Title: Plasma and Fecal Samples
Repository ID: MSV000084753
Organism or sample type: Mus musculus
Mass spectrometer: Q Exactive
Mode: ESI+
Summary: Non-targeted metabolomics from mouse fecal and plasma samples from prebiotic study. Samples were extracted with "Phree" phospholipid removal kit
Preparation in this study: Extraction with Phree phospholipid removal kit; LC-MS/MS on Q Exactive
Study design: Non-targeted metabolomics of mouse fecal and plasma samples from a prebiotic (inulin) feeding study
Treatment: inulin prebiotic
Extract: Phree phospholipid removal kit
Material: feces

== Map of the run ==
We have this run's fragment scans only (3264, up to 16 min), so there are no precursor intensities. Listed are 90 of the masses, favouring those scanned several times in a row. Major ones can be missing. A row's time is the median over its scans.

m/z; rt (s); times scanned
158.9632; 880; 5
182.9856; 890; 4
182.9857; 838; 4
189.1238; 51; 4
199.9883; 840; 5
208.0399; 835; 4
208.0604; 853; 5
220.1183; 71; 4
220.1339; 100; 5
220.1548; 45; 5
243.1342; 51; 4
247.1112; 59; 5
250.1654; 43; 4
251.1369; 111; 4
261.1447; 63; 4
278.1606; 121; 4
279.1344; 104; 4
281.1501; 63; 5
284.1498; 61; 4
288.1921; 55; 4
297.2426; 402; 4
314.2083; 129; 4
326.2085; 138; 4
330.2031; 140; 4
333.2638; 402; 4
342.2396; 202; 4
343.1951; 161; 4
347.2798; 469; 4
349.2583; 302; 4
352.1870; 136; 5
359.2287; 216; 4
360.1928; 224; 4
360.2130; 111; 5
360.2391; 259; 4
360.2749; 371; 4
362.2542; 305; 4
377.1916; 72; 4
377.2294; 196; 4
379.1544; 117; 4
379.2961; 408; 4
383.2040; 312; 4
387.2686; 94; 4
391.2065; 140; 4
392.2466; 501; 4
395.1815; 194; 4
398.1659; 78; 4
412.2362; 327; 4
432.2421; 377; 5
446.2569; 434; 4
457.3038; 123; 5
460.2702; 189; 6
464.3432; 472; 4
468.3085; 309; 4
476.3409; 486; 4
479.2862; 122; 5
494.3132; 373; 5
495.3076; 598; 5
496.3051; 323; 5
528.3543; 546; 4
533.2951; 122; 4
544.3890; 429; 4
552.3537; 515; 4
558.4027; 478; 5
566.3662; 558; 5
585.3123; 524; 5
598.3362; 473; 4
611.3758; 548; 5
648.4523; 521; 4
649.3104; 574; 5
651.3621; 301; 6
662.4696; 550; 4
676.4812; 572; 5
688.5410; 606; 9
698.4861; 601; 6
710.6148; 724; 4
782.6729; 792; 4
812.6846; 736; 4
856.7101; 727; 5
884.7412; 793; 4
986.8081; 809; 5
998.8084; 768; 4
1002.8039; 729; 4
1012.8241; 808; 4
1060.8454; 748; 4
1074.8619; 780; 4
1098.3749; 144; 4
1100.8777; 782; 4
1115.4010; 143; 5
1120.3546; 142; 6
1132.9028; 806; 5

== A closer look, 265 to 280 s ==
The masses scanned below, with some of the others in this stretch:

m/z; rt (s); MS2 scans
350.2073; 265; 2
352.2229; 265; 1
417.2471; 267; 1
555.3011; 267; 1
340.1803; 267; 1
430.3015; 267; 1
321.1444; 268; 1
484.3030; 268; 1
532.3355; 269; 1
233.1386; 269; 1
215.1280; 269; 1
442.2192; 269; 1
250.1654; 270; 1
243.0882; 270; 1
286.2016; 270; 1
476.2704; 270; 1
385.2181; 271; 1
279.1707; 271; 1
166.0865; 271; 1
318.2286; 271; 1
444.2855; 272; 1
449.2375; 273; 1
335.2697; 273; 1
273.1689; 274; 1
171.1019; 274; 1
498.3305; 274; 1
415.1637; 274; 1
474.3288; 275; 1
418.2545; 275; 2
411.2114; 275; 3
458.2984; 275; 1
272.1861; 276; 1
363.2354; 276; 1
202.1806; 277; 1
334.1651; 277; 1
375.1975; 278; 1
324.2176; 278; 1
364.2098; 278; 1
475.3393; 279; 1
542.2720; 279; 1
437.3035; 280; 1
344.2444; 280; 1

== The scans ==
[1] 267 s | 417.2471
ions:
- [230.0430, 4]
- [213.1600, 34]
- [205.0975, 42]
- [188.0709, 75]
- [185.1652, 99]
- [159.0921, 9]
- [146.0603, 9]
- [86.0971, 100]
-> Tentatively CCC(C)C(N)C(=O)NC(C(=O)NC(Cc1c[nH]c2ccccc12)C(=O)O)C(C)C or a related isomer (C22H32N4O4, [M+H]+). Likely class: Polypeptides.
Assigned peaks:
- 86.0971 = C5H12N+
- 146.0603 = C9H8NO+
- 159.0921 = C10H11N2+
- 185.1652 = C10H21N2O+
- 188.0709 = C11H10NO2+
- 205.0975 = C11H13N2O2+
- 213.1600 = C11H21N2O2+

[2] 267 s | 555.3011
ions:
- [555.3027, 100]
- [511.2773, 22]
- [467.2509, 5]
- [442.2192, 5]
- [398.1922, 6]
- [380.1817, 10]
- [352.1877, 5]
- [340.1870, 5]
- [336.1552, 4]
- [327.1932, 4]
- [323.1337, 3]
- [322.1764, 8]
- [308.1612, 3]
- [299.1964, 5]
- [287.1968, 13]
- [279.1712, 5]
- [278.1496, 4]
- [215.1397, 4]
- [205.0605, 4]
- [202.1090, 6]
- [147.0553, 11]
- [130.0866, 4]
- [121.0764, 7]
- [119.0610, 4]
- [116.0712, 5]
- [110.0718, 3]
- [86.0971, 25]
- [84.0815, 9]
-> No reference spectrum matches. Formula: undetermined. Low-mass fragments fit 121.0764 C7H9N2+, 119.0610 C7H7N2+, 116.0712 C5H10NO2+, 86.0971 C5H12N+, 84.0815 C5H10N+. Often a marker: 86.0971 (leucine or isoleucine immonium), 84.0815 (lysine or pipecolate immonium); isomers are possible.

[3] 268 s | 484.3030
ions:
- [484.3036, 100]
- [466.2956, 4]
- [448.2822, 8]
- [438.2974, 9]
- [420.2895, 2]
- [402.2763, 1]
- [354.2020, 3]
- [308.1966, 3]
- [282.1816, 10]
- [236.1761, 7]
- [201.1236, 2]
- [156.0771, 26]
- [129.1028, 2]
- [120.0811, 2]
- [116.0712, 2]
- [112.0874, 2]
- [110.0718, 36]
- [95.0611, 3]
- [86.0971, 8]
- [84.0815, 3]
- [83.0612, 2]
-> Tentative composition C24H42N3O7+.
Assigned peaks:
- 83.0612 = C4H7N2+
- 84.0815 = C5H10N+
- 86.0971 = C5H12N+
- 95.0611 = C5H7N2+
- 110.0718 = C5H8N3+
- 112.0874 = C5H10N3+
- 116.0712 = C5H10NO2+
- 120.0811 = C8H10N+
- 129.1028 = C6H13N2O+
- 156.0771 = C6H10N3O2+
- 201.1236 = C9H17N2O3+
- 236.1761 = C13H22N3O+
- 282.1816 = C14H24N3O3+
- 308.1966 = C16H26N3O3+
- 354.2020 = C17H28N3O5+
- 402.2763 = C23H36N3O3+
- 438.2974 = C23H40N3O5+
- 448.2822 = C24H38N3O5+
- 484.3036 = precursor

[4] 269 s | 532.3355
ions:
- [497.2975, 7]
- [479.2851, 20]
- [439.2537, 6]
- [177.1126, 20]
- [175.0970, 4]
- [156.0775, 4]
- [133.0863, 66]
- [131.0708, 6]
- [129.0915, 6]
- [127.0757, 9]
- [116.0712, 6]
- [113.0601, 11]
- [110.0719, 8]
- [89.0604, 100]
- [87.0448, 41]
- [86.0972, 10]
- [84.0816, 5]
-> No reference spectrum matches. Formula: undetermined. Low-mass fragments fit 131.0708 C6H11O3+, 129.0915 C7H13O2+, 116.0712 C5H10NO2+, 89.0604 C4H9O2+, 87.0448 C4H7O2+, 86.0972 C5H12N+. Often a marker: 89.0604 (polyethylene glycol unit); isomers are possible.

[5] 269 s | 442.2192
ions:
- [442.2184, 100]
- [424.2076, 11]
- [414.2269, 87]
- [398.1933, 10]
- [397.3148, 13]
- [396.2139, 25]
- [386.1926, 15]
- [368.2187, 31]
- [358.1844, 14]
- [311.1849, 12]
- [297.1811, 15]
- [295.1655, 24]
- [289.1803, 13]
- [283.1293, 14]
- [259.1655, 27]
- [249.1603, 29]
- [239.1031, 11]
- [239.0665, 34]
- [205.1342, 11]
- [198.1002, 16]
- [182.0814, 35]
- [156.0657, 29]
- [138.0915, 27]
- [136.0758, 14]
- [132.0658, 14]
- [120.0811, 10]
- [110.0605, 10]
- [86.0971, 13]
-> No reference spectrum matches. Formula candidates: C20H32N3O8+ 0.84. Top candidate: [M+H]+ of C20H31N3O8. If C20H32N3O8+: fragments: 424.2076 C20H30N3O7+, 414.2269 C19H32N3O7+, 398.1933 C18H28N3O7+, 396.2139 C19H30N3O6+, 386.1926 C17H28N3O7+, 368.2187 C18H30N3O5+, 297.1811 C15H25N2O4+, 295.1655 C15H23N2O4+, 289.1803 C18H25O3+, 283.1293 C13H19N2O5+, 259.1655 C12H23N2O4+, 249.1603 C14H21N2O2+, 239.1031 C11H15N2O4+, 239.0665 C10H11N2O5+, 205.1342 C12H17N2O+, 182.0814 C9H12NO3+, 156.0657 C7H10NO3+, 138.0915 C8H12NO+, 136.0758 C8H10NO+, 132.0658 C5H10NO3+, 120.0811 C8H10N+, 110.0605 C6H8NO+, 86.0971 C5H12N+. Neutral losses: CO to 414.2269, CH2O2 to 396.2139, C2H2O3 to 368.2187.

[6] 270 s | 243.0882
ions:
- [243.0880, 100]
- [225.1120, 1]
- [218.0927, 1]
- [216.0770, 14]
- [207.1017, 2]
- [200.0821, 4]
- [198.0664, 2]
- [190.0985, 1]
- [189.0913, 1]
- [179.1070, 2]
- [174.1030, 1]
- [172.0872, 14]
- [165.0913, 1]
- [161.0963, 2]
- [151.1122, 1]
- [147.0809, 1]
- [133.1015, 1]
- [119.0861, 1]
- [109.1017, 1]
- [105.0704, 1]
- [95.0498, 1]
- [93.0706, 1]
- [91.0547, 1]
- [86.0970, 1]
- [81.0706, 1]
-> Likely lumichrome, Cc1cc2nc3[nH]c(=O)[nH]c(=O)c3nc2cc1C or a close isomer (C12H10N4O2, [M+H]+).
Assigned peaks:
- 91.0547 = C7H7+
- 95.0498 = C6H7O+
- 105.0704 = C8H9+
- 119.0861 = C9H11+
- 147.0809 = C10H11O+
- 172.0872 = C10H10N3+
- 198.0664 = C11H8N3O+
- 200.0821 = C11H10N3O+
- 216.0770 = C11H10N3O2+
- 243.0880 = precursor

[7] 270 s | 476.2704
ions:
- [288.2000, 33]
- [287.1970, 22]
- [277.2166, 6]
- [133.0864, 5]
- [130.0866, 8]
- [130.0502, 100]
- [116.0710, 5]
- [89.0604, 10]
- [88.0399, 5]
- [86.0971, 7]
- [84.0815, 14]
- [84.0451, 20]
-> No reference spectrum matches. Formula: undetermined. Low-mass fragments fit 133.0864 C6H13O3+, 130.0502 C5H8NO3+, 89.0604 C4H9O2+, 86.0971 C5H12N+, 84.0815 C5H10N+, 84.0451 C4H6NO+. Often a marker: 84.0451 (glutamate or glutamine fragment); isomers are possible.

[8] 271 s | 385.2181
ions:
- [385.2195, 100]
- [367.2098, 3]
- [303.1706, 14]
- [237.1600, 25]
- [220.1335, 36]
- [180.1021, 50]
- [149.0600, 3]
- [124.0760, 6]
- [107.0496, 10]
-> Tentative composition C18H34NaO7+. Another ion of the same compound would help confirm this.

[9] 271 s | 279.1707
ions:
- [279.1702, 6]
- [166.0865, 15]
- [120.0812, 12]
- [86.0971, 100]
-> Likely H-Leu-Phe-OH, CC(C)CC(N)C(=O)NC(Cc1ccccc1)C(=O)O or a close isomer (C15H22N2O3, [M+H]+).
Assigned peaks:
- 86.0971 = C5H12N+
- 120.0812 = C8H10N+
- 166.0865 = C9H12NO2+
- 279.1702 = precursor
Ranked candidates for C15H22N2O3 [M+H]+:
- H-Leu-Phe-OH, CC(C)CC(N)C(=O)NC(Cc1ccccc1)C(=O)O, p=26%
- H-Ile-Phe, CCC(C)C(N)C(=O)NC(Cc1ccccc1)C(=O)O, p=6%
- none of these, p=68%

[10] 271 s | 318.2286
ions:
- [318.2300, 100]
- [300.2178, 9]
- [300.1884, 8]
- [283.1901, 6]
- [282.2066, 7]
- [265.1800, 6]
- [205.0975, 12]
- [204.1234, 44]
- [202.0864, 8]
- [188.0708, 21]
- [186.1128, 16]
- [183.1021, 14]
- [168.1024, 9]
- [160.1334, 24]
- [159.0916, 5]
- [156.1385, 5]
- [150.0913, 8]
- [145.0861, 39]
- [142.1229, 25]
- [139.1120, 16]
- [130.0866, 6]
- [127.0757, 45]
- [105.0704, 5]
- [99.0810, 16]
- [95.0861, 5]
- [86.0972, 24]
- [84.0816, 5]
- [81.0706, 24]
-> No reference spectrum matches. Formula candidates: C16H32NO5+ 0.88. Top candidate: [M+H]+ of C16H31NO5. If C16H32NO5+: assigned ions: 300.2178 C16H30NO4+, 283.1901 C16H27O4+, 282.2066 C16H28NO3+, 265.1800 C16H25O3+, 204.1234 C9H18NO4+, 186.1128 C9H16NO3+, 168.1024 C9H14NO2+, 160.1334 C8H18NO2+, 156.1385 C9H18NO+, 150.0913 C9H12NO+, 145.0861 C7H13O3+, 142.1229 C8H16NO+, 139.1120 C9H15O+, 130.0866 C6H12NO2+, 127.0757 C7H11O2+, 105.0704 C8H9+, 99.0810 C6H11O+, 95.0861 C7H11+, 86.0972 C5H12N+, 84.0816 C5H10N+, 81.0706 C6H9+. Neutral losses: H2O to 300.2178.

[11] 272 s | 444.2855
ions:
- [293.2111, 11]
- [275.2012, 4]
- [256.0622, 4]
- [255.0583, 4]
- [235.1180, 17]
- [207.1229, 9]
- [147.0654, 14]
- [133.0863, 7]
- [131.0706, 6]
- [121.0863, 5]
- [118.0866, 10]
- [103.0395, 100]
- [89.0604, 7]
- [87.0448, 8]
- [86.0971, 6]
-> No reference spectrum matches. Formula candidates: C25H38N3O4+ 0.73. Top candidate: [M+H]+ of C25H37N3O4. If C25H38N3O4+: assigned product ions: 293.2111 C18H29O3+, 275.2012 C18H27O2+, 147.0654 C6H11O4+, 131.0706 C6H11O3+, 121.0863 C5H13O3+, 118.0866 C5H12NO2+, 103.0395 C4H7O3+, 87.0448 C4H7O2+, 86.0971 C5H12N+.

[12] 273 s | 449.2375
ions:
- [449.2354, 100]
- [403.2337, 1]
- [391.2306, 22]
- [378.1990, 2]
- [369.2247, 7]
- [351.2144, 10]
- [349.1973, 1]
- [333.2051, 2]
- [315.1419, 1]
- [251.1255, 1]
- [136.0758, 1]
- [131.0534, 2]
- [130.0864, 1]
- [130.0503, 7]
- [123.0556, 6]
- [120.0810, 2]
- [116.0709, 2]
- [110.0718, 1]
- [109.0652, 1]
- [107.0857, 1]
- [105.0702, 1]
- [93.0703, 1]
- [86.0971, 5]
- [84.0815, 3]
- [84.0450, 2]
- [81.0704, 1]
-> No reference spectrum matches. Formula: undetermined. Low-mass fragments fit 130.0503 C5H8NO3+, 120.0810 C8H10N+, 116.0709 C5H10NO2+, 86.0971 C5H12N+, 84.0815 C5H10N+, 84.0450 C4H6NO+. Often a marker: 86.0971 (leucine or isoleucine immonium), 84.0815 (lysine or pipecolate immonium); isomers are possible.

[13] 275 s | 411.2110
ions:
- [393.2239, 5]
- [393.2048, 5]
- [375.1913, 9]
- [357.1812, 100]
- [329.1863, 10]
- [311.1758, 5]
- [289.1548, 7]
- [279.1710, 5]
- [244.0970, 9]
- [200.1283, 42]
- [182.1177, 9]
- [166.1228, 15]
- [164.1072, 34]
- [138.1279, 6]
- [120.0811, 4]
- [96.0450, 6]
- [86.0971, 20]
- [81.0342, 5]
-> Ion C20H31N2O7+, likely [M+H]+ of C20H30N2O7; structure open.
Assigned peaks:
- 81.0342 = C5H5O+
- 86.0971 = C5H12N+
- 96.0450 = C5H6NO+
- 120.0811 = C8H10N+
- 138.1279 = C9H16N+
- 164.1072 = C10H14NO+
- 166.1228 = C10H16NO+
- 182.1177 = C10H16NO2+
- 200.1283 = C10H18NO3+
- 279.1710 = C15H23N2O3+
- 289.1548 = C16H21N2O3+
- 311.1758 = C19H23N2O2+
- 329.1863 = C19H25N2O3+
- 357.1812 = C20H25N2O4+
- 375.1913 = C20H27N2O5+
- 393.2048 = C20H29N2O6+

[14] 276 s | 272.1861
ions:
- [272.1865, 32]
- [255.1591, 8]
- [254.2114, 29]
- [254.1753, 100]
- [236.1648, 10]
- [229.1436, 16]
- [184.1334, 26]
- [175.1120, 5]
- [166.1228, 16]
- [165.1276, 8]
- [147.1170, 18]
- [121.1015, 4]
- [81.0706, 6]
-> Ion formula C14H26NO4+; adduct and structure open.
Assigned peaks:
- 81.0706 = C6H9+
- 121.1015 = C9H13+
- 147.1170 = C11H15+
- 165.1276 = C11H17O+
- 166.1228 = C10H16NO+
- 175.1120 = C12H15O+
- 184.1334 = C10H18NO2+
- 229.1436 = C12H21O4+
- 236.1648 = C14H22NO2+
- 254.1753 = C14H24NO3+
- 255.1591 = C14H23O4+
- 272.1865 = precursor

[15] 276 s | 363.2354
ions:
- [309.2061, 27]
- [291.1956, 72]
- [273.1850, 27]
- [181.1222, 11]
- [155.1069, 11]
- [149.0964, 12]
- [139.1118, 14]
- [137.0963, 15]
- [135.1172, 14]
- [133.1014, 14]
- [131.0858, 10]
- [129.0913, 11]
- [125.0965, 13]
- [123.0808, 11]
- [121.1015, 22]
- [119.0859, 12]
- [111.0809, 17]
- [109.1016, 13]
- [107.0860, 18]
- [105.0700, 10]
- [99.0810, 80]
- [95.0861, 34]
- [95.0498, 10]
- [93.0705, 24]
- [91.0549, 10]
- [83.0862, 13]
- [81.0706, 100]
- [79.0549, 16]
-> Ion C18H35O7+, likely [M+H]+ of C18H34O7; structure open.
Assigned peaks:
- 79.0549 = C6H7+
- 81.0706 = C6H9+
- 83.0862 = C6H11+
- 91.0549 = C7H7+
- 93.0705 = C7H9+
- 95.0498 = C6H7O+
- 95.0861 = C7H11+
- 99.0810 = C6H11O+
- 105.0700 = C8H9+
- 107.0860 = C8H11+
- 109.1016 = C8H13+
- 111.0809 = C7H11O+
- 119.0859 = C9H11+
- 121.1015 = C9H13+
- 123.0808 = C8H11O+
- 125.0965 = C8H13O+
- 129.0913 = C7H13O2+
- 131.0858 = C10H11+
- 133.1014 = C10H13+
- 135.1172 = C10H15+
- 137.0963 = C9H13O+
- 139.1118 = C9H15O+
- 149.0964 = C10H13O+
- 155.1069 = C9H15O2+
- 181.1222 = C11H17O2+
- 273.1850 = C18H25O2+
- 291.1956 = C18H27O3+
- 309.2061 = C18H29O4+

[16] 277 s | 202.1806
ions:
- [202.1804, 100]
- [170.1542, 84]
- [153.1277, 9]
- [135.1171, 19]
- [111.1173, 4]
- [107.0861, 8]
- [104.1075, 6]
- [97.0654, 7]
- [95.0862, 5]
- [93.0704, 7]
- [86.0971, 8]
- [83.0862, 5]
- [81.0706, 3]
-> Ion C11H24NO2+, likely [M+H]+ of C11H23NO2; structure open.
Assigned peaks:
- 81.0706 = C6H9+
- 83.0862 = C6H11+
- 86.0971 = C5H12N+
- 93.0704 = C7H9+
- 95.0862 = C7H11+
- 97.0654 = C6H9O+
- 104.1075 = C5H14NO+
- 107.0861 = C8H11+
- 111.1173 = C8H15+
- 135.1171 = C10H15+
- 153.1277 = C10H17O+
- 170.1542 = C10H20NO+
- 202.1804 = precursor

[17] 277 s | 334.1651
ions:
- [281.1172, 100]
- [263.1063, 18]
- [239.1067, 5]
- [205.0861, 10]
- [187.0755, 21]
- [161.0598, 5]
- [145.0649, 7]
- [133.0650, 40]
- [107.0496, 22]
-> Ion formula C18H24NO5+; adduct and structure open.
Assigned peaks:
- 107.0496 = C7H7O+
- 133.0650 = C9H9O+
- 145.0649 = C10H9O+
- 161.0598 = C10H9O2+
- 187.0755 = C12H11O2+
- 205.0861 = C12H13O3+
- 239.1067 = C16H15O2+
- 263.1063 = C18H15O2+
- 281.1172 = C18H17O3+

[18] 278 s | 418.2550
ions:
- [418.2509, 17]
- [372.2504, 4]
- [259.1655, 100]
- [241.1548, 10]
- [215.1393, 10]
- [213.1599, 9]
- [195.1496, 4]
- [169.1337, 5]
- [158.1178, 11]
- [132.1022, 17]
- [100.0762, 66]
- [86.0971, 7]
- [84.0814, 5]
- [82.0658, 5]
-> Tentative composition C19H36N3O7+.
Assigned peaks:
- 82.0658 = C5H8N+
- 84.0814 = C5H10N+
- 86.0971 = C5H12N+
- 100.0762 = C5H10NO+
- 132.1022 = C6H14NO2+
- 158.1178 = C8H16NO2+
- 169.1337 = C9H17N2O+
- 195.1496 = C11H19N2O+
- 213.1599 = C11H21N2O2+
- 215.1393 = C10H19N2O3+
- 241.1548 = C12H21N2O3+
- 259.1655 = C12H23N2O4+
- 372.2504 = C18H34N3O5+

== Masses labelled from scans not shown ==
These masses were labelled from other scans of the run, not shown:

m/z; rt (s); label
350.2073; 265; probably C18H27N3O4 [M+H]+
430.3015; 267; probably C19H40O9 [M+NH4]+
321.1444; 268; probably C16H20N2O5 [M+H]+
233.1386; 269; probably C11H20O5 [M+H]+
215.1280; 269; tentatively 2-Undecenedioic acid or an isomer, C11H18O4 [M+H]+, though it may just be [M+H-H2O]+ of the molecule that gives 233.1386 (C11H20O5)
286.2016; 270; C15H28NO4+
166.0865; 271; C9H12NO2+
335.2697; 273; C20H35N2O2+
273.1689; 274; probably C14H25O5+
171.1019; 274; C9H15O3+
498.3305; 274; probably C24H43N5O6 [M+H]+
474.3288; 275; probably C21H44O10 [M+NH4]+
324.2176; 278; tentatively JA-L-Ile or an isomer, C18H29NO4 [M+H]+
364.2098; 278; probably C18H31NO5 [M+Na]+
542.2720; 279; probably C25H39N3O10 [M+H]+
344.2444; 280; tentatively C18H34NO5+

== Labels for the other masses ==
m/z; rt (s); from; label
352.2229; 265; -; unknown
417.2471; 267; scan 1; tentatively CCC(C)C(N)C(=O)NC(C(=O)NC(Cc1c[nH]c2ccccc12)C(=O)O)C(C)C or an isomer, C22H32N4O4 [M+H]+
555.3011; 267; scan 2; unknown
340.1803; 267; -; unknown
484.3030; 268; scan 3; tentatively C24H42N3O7+
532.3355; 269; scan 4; unknown
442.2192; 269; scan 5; unknown
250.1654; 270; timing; probably [M+NH4]+ of the molecule that gives 233.1386 (C11H20O5)
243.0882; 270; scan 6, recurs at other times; likely lumichrome or an isomer, C12H10N4O2 [M+H]+ (perhaps background, or a peak's tail)
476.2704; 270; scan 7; unknown
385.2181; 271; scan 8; tentatively C18H34NaO7+
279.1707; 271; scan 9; likely H-Leu-Phe-OH or an isomer, C15H22N2O3 [M+H]+
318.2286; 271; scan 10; unknown
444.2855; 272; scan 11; unknown
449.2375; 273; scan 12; unknown
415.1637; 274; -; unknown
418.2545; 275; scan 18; tentatively C19H36N3O7+
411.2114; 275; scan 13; probably C20H30N2O7 [M+H]+
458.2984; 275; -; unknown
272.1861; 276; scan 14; C14H26NO4+
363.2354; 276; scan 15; probably C18H34O7 [M+H]+
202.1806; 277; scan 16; probably C11H23NO2 [M+H]+
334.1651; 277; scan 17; C18H24NO5+
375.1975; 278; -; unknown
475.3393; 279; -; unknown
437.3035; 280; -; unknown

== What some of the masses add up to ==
- At 269 s, 2 masses probably come from one molecule, C11H20O5: 233.1386 [M+H]+ and 250.1654 [M+NH4]+.